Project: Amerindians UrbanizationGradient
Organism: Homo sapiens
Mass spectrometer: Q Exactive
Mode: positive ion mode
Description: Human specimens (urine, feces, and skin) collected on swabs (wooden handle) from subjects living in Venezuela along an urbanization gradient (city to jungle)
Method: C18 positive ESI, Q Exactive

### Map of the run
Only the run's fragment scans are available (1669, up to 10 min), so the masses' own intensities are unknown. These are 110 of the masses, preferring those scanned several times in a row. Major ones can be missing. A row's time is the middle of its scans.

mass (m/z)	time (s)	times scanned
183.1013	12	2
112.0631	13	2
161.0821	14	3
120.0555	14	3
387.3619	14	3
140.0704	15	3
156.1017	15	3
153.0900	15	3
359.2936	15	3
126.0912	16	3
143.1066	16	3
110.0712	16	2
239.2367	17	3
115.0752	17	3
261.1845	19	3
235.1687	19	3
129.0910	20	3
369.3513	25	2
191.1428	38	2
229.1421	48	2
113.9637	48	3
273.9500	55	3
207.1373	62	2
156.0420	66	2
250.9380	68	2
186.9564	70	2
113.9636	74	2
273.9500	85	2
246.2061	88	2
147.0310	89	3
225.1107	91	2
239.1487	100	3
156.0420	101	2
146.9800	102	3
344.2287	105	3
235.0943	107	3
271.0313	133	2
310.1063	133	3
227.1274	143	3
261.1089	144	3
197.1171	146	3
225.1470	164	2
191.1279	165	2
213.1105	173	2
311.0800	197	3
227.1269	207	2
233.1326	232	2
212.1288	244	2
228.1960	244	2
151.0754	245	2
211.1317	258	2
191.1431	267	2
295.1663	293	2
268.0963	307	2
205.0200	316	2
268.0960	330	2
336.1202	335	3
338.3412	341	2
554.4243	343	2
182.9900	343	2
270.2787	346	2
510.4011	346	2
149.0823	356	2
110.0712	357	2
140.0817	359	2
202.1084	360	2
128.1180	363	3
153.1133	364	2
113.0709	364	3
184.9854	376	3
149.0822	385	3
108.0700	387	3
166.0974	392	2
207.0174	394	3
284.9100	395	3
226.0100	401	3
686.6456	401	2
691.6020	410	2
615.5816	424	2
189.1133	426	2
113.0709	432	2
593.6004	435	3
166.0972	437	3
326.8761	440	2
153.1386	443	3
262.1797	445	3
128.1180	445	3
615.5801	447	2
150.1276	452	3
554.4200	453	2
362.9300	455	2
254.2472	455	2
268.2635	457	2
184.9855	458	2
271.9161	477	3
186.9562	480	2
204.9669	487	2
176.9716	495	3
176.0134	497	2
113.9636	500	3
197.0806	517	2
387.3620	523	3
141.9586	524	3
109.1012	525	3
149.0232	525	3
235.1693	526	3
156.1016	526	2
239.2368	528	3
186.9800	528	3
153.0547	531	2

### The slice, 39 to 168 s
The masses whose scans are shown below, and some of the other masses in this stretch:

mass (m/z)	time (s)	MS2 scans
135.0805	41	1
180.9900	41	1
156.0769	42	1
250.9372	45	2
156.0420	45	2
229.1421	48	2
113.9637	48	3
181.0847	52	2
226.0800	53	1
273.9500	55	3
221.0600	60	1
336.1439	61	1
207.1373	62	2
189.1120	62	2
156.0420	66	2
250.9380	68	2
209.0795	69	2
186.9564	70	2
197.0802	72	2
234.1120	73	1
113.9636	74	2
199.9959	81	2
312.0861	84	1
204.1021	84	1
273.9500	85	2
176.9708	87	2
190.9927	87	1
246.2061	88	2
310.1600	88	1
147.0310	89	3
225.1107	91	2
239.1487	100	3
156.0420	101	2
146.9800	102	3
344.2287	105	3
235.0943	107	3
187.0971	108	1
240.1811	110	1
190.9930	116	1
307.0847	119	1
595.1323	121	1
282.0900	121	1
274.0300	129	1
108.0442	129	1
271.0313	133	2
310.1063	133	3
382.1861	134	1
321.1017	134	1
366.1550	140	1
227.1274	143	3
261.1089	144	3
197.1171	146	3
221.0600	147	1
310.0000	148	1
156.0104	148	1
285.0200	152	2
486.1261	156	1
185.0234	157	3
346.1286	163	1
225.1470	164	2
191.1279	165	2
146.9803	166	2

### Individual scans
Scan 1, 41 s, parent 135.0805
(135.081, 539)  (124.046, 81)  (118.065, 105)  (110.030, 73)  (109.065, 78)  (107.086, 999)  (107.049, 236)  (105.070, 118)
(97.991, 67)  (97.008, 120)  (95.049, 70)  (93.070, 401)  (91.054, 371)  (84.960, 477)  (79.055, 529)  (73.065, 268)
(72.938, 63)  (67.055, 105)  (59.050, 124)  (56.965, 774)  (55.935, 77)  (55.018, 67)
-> Precursor loses CO to 107.086, C2H4 to 107.049, CH2O to 105.070, C2H2O to 93.070. Small ions: 107.086 C8H11+, 105.070 C8H9+, 93.070 C7H9+, 91.054 C7H7+, 79.055 C6H7+, 67.055 C5H7+, 59.050 C3H7O+, 55.018 C3H3O+.

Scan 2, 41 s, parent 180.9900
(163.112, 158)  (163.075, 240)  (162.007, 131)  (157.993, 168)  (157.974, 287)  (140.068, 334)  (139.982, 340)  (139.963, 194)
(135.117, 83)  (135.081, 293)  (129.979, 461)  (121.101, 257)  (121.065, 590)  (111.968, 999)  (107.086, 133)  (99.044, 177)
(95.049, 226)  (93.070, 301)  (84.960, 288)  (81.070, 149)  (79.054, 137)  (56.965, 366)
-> Probably not a sample metabolite as such: calcium adduct ion, CaC3H6N2O3Na+.

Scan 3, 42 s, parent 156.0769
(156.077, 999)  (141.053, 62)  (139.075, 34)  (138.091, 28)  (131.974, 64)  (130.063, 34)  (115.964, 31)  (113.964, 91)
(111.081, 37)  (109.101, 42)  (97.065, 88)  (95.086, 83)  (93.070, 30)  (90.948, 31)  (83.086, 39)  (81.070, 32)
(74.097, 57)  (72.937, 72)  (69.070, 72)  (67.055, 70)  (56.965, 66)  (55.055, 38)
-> Ion formula probably C6H10N3O2+. The call may need more than this one scan.

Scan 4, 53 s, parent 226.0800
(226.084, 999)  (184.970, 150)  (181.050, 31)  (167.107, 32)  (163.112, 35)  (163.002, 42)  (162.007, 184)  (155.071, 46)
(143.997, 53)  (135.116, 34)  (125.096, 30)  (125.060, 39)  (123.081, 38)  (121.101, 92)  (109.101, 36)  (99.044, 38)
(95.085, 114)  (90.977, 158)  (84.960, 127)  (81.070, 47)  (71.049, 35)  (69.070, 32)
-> Small ions: 99.044 C5H7O2+, 71.049 C4H7O+.

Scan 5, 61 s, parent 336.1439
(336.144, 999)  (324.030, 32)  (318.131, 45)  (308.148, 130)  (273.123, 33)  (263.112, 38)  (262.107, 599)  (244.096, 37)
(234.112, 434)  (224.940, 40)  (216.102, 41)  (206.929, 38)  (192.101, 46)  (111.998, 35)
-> Ion C17H22NO6+, likely [M+H]+ of C17H21NO6; structure open.
Annotated peaks: 336.144 = precursor; 308.148 = C16H22NO5+ (loss of CO); 262.107 = C14H16NO4+ (loss of C3H6O2); 244.096 = C14H14NO3+ (loss of C3H8O3); 234.112 = C13H16NO3+ (loss of C4H6O3); 216.102 = C13H14NO2+ (loss of C4H8O4)

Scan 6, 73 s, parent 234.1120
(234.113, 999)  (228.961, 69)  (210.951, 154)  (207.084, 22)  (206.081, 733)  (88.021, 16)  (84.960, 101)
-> Ion formula probably C13H16NO3+.
Annotated peaks: 234.113 = precursor; 206.081 = C11H12NO3+ (loss of C2H4)

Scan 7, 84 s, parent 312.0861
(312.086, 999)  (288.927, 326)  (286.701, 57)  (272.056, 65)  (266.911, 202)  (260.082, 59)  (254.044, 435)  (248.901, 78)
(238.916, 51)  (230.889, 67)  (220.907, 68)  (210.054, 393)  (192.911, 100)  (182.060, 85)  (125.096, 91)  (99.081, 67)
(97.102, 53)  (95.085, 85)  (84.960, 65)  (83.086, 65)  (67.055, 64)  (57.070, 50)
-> Small ions: 99.081 C6H11O+, 97.102 C7H13+, 95.085 C7H11+, 83.086 C6H11+, 67.055 C5H7+, 57.070 C4H9+.

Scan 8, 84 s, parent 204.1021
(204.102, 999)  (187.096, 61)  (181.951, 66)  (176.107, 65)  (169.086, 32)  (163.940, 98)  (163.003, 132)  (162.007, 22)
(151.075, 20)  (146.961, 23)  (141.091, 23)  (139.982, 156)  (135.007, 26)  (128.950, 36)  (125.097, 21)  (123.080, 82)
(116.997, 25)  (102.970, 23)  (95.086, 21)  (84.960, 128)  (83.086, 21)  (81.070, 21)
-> Ion formula probably C12H14NO2+. This ion alone may not settle the call.

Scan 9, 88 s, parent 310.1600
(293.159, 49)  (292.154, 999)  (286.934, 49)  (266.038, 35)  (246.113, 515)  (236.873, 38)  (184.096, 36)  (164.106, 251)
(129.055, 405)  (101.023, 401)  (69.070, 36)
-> Small ions: 129.055 C6H9O3+, 101.023 C4H5O3+.

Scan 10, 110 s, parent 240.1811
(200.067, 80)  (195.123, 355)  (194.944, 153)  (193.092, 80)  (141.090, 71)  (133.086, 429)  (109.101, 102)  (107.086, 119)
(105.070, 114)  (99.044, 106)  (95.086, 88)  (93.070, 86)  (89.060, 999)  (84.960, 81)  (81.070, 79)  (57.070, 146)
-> [M+NH4]+ of C10H22O5; best candidate, uncertain: 3,6,9,12-Tetraoxatetradecan-1-ol, CCOCCOCCOCCOCCO.
Annotated peaks: 195.123 = C8H19O5+ (loss of C2H7N); 141.090 = C8H13O2+; 109.101 = C8H13+; 107.086 = C8H11+; 105.070 = C8H9+; 99.044 = C5H7O2+; 95.086 = C7H11+; 93.070 = C7H9+; 89.060 = C4H9O2+; 81.070 = C6H9+; 57.070 = C4H9+
Structure candidates for C10H22O5 [M+NH4]+, most likely first: 3,6,9,12-Tetraoxatetradecan-1-ol, CCOCCOCCOCCOCCO: 0.69; none of these: 0.31

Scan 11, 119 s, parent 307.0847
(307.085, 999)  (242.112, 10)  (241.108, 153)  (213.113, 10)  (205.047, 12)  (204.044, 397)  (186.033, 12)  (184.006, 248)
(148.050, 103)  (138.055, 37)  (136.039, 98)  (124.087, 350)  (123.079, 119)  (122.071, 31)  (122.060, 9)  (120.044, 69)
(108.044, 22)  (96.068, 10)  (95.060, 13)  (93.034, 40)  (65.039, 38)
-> [M+H]+ of C13H14N4O3S, probably Cc1cc(C)nc(NS(=O)(=O)c2ccc(NC=O)cc2)n1. Class: Benzene and substituted derivatives.
Annotated peaks: 307.085 = precursor; 241.108 = C13H13N4O+ (loss of H2O2S); 204.044 = C6H10N3O3S+ (loss of C7H5N); 184.006 = C7H6NO3S+ (*S(=O)(=O)c1ccc(NC=O)cc1); 148.050 = C7H6N3O+ (loss of C6H9NO2S); 138.055 = C7H8NO2+ (loss of C6H7N3OS); 136.039 = C7H6NO2+ (loss of C6H9N3OS); 124.087 = C6H10N3+ (*Nc1nc(C)cc(C)n1); 123.079 = C6H9N3+•; 122.071 = C6H8N3+ (*Nc1nc(C)cc(C)n1); 120.044 = C7H6NO+ (*c1ccc(NC=O)cc1); 108.044 = C6H6NO+ (loss of C7H9N3O2S); 93.034 = C6H5O+; 65.039 = C5H5+
Structure candidates for C13H14N4O3S [M+H]+, most likely first: Cc1cc(C)nc(NS(=O)(=O)c2ccc(NC=O)cc2)n1: 0.73; none of these: 0.27

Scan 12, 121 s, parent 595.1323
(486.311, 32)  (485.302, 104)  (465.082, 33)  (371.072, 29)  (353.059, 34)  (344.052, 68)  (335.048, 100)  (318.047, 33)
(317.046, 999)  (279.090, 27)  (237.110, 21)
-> Tentative formulas, best first: C30H24N2NaO10+, score 0.11.

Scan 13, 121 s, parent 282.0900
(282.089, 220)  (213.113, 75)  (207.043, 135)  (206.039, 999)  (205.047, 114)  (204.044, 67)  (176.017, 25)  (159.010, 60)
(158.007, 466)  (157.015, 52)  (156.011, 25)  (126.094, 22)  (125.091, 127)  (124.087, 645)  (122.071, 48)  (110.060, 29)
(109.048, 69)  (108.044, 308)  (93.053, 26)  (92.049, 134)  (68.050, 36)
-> Tentative formulas, best first: C12H16N3O3S+, score 0.52. If right, neutral C12H15N3O3S, [M+H]+. Assuming C12H16N3O3S+: fragment formulas: 206.039 C9H8N3OS+, 204.044 C6H10N3O3S+, 124.087 C6H10N3+, 122.071 C6H8N3+, 108.044 C6H6NO+, 92.049 C6H6N+.

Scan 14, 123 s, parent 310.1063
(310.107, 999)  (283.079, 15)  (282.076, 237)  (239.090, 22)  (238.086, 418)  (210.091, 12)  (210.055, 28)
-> Ion formula probably C18H16NO4+.
Annotated peaks: 310.107 = precursor; 282.076 = C16H12NO4+ (loss of C2H4); 238.086 = C15H12NO2+ (loss of C3H4O2); 210.055 = C13H8NO2+ (loss of C5H8O2)

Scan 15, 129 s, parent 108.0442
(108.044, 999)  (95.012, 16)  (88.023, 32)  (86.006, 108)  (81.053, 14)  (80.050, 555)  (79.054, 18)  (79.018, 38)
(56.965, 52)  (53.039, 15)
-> Ion C6H6NO+, likely [M+H]+ of C6H5NO; structure open.
Annotated peaks: 108.044 = precursor; 80.050 = C5H6N+ (loss of CO); 79.018 = C5H3O+ (loss of CH3N)

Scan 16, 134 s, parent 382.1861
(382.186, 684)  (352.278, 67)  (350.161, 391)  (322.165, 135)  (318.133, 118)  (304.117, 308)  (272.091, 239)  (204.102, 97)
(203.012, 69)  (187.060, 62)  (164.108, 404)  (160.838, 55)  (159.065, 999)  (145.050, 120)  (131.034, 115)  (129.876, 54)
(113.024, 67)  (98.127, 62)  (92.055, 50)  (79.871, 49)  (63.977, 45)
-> Ion formula probably C19H28NO7+. This scan alone may not settle the call.
Annotated peaks: 382.186 = precursor; 350.161 = C18H24NO6+ (loss of CH4O); 322.165 = C17H24NO5+ (loss of C2H4O2); 318.133 = C17H20NO5+; 304.117 = C16H18NO5+; 204.102 = C12H14NO2+ (loss of C7H14O5); 187.060 = C8H11O5+ (loss of C11H17NO2); 164.108 = C10H14NO+; 159.065 = C7H11O4+; 145.050 = C6H9O4+; 131.034 = C5H7O4+; 113.024 = C5H5O3+

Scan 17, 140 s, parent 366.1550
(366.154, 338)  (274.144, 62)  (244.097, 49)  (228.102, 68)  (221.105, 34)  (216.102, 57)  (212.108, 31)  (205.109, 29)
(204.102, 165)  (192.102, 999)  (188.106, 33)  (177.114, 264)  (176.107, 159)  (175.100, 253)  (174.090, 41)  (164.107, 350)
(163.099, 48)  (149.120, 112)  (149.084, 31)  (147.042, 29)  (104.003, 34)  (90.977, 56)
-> Ion formula probably C18H24NO7+.
Annotated peaks: 366.154 = precursor; 274.144 = C16H20NO3+ (loss of C2H4O4); 244.097 = C14H14NO3+ (loss of C4H10O4); 228.102 = C14H14NO2+ (loss of C4H10O5); 216.102 = C13H14NO2+ (loss of C5H10O5); 204.102 = C12H14NO2+ (loss of C6H10O5); 192.102 = C11H14NO2+ (loss of C7H10O5); 177.114 = C11H15NO+•; 176.107 = C11H14NO+ (loss of C7H10O6); 175.100 = C11H13NO+•; 164.107 = C10H14NO+; 149.120 = C10H15N+•

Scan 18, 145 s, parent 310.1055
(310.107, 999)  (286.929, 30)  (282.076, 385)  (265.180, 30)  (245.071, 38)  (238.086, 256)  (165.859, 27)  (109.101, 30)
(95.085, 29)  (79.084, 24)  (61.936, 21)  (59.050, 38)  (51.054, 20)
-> Ion formula probably C18H16NO4+.
Annotated peaks: 310.107 = precursor; 282.076 = C16H12NO4+ (loss of C2H4); 238.086 = C15H12NO2+ (loss of C3H4O2); 59.050 = C3H7O+
Structure candidates for C18H15NO4 [M+H]+, most likely first: ethyl 4-(1,3-dioxo-4H-isoquinolin-2-yl)benzoate, CCOC(=O)c1ccc(N2C(=O)Cc3ccccc3C2=O)cc1: 0.29; none of these: 0.71

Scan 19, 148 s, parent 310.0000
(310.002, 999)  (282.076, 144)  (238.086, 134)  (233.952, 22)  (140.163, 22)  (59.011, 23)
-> Ion formula probably C10H10ClN3NaO3S+. This ion alone may not settle the call.

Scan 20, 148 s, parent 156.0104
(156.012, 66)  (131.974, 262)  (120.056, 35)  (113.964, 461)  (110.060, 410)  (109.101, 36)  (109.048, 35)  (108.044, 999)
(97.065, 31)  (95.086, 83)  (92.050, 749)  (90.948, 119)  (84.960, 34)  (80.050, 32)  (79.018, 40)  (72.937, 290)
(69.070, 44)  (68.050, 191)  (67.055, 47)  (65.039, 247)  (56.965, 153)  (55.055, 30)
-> Ion C6H6NO2S+, likely [M+H]+ of C6H5NO2S; structure open.
Annotated peaks: 156.012 = precursor; 113.964 = C3NO2S+ (loss of C3H6); 108.044 = C6H6NO+ (loss of OS); 92.050 = C6H6N+ (loss of O2S); 68.050 = C4H6N+ (loss of C2O2S); 65.039 = C5H5+ (loss of CHNO2S)

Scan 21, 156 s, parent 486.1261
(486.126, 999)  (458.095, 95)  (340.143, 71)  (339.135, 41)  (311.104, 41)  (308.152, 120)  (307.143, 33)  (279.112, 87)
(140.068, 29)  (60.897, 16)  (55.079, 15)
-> Tentative formulas, best first: C24H21N3NaO7+, score 0.10. Precursor loses C2H4 to 458.095.

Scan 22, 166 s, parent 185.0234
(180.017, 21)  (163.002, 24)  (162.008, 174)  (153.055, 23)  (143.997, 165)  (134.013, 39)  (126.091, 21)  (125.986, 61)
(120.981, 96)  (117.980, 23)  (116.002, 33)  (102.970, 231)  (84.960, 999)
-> Probably not a sample metabolite as such: calcium adduct ion, CaC5H9N2O3+.

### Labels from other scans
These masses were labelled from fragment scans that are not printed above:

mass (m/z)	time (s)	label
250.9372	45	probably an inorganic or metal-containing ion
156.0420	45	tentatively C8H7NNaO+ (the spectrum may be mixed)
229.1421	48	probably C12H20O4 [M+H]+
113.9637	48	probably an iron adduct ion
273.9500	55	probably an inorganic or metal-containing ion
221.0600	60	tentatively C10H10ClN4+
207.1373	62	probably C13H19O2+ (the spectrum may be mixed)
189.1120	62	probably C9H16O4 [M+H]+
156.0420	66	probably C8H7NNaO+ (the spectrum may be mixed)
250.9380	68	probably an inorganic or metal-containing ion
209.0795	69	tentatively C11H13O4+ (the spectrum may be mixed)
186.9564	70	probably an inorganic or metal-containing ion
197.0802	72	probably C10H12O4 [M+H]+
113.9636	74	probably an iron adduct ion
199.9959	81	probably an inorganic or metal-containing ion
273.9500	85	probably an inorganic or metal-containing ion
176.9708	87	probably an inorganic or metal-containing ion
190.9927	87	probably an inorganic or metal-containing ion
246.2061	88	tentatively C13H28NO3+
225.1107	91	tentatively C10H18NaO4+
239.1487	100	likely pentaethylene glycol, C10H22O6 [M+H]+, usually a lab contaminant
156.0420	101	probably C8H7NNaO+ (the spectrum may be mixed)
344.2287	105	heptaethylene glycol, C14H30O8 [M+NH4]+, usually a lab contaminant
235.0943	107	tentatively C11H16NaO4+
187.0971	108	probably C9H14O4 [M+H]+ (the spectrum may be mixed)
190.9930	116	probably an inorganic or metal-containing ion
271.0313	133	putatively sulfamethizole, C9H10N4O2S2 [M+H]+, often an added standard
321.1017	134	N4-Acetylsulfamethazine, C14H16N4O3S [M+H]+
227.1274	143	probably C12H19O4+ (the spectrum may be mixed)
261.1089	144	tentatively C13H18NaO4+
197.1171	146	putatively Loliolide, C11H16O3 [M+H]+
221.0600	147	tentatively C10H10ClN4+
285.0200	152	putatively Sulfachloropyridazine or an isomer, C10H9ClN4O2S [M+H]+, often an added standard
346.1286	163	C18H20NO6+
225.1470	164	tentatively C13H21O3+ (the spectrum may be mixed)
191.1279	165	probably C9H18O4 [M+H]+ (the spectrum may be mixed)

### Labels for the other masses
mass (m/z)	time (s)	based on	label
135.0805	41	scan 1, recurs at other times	not assigned (perhaps background, or a peak's tail)
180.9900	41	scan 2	probably a calcium adduct ion
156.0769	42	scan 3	tentatively C6H10N3O2+
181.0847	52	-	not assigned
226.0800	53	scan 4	not assigned
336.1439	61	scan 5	probably C17H21NO6 [M+H]+
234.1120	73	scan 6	tentatively C13H16NO3+
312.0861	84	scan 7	not assigned
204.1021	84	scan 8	tentatively C12H14NO2+
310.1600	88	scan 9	not assigned
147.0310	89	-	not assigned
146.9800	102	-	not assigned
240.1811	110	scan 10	tentatively 3,6,9,12-Tetraoxatetradecan-1-ol, C10H22O5 [M+NH4]+, usually a lab contaminant
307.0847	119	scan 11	likely Cc1cc(C)nc(NS(=O)(=O)c2ccc(NC=O)cc2)n1, C13H14N4O3S [M+H]+
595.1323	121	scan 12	not assigned
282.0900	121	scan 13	not assigned
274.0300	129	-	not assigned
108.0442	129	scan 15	probably C6H5NO [M+H]+
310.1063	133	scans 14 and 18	tentatively C18H16NO4+
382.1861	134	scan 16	tentatively C19H28NO7+
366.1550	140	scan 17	tentatively C18H24NO7+
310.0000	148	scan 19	tentatively C10H10ClN3NaO3S+
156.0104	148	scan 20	probably C6H5NO2S [M+H]+
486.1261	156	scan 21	not assigned
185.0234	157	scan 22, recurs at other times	probably a calcium adduct ion (perhaps background, or a peak's tail)
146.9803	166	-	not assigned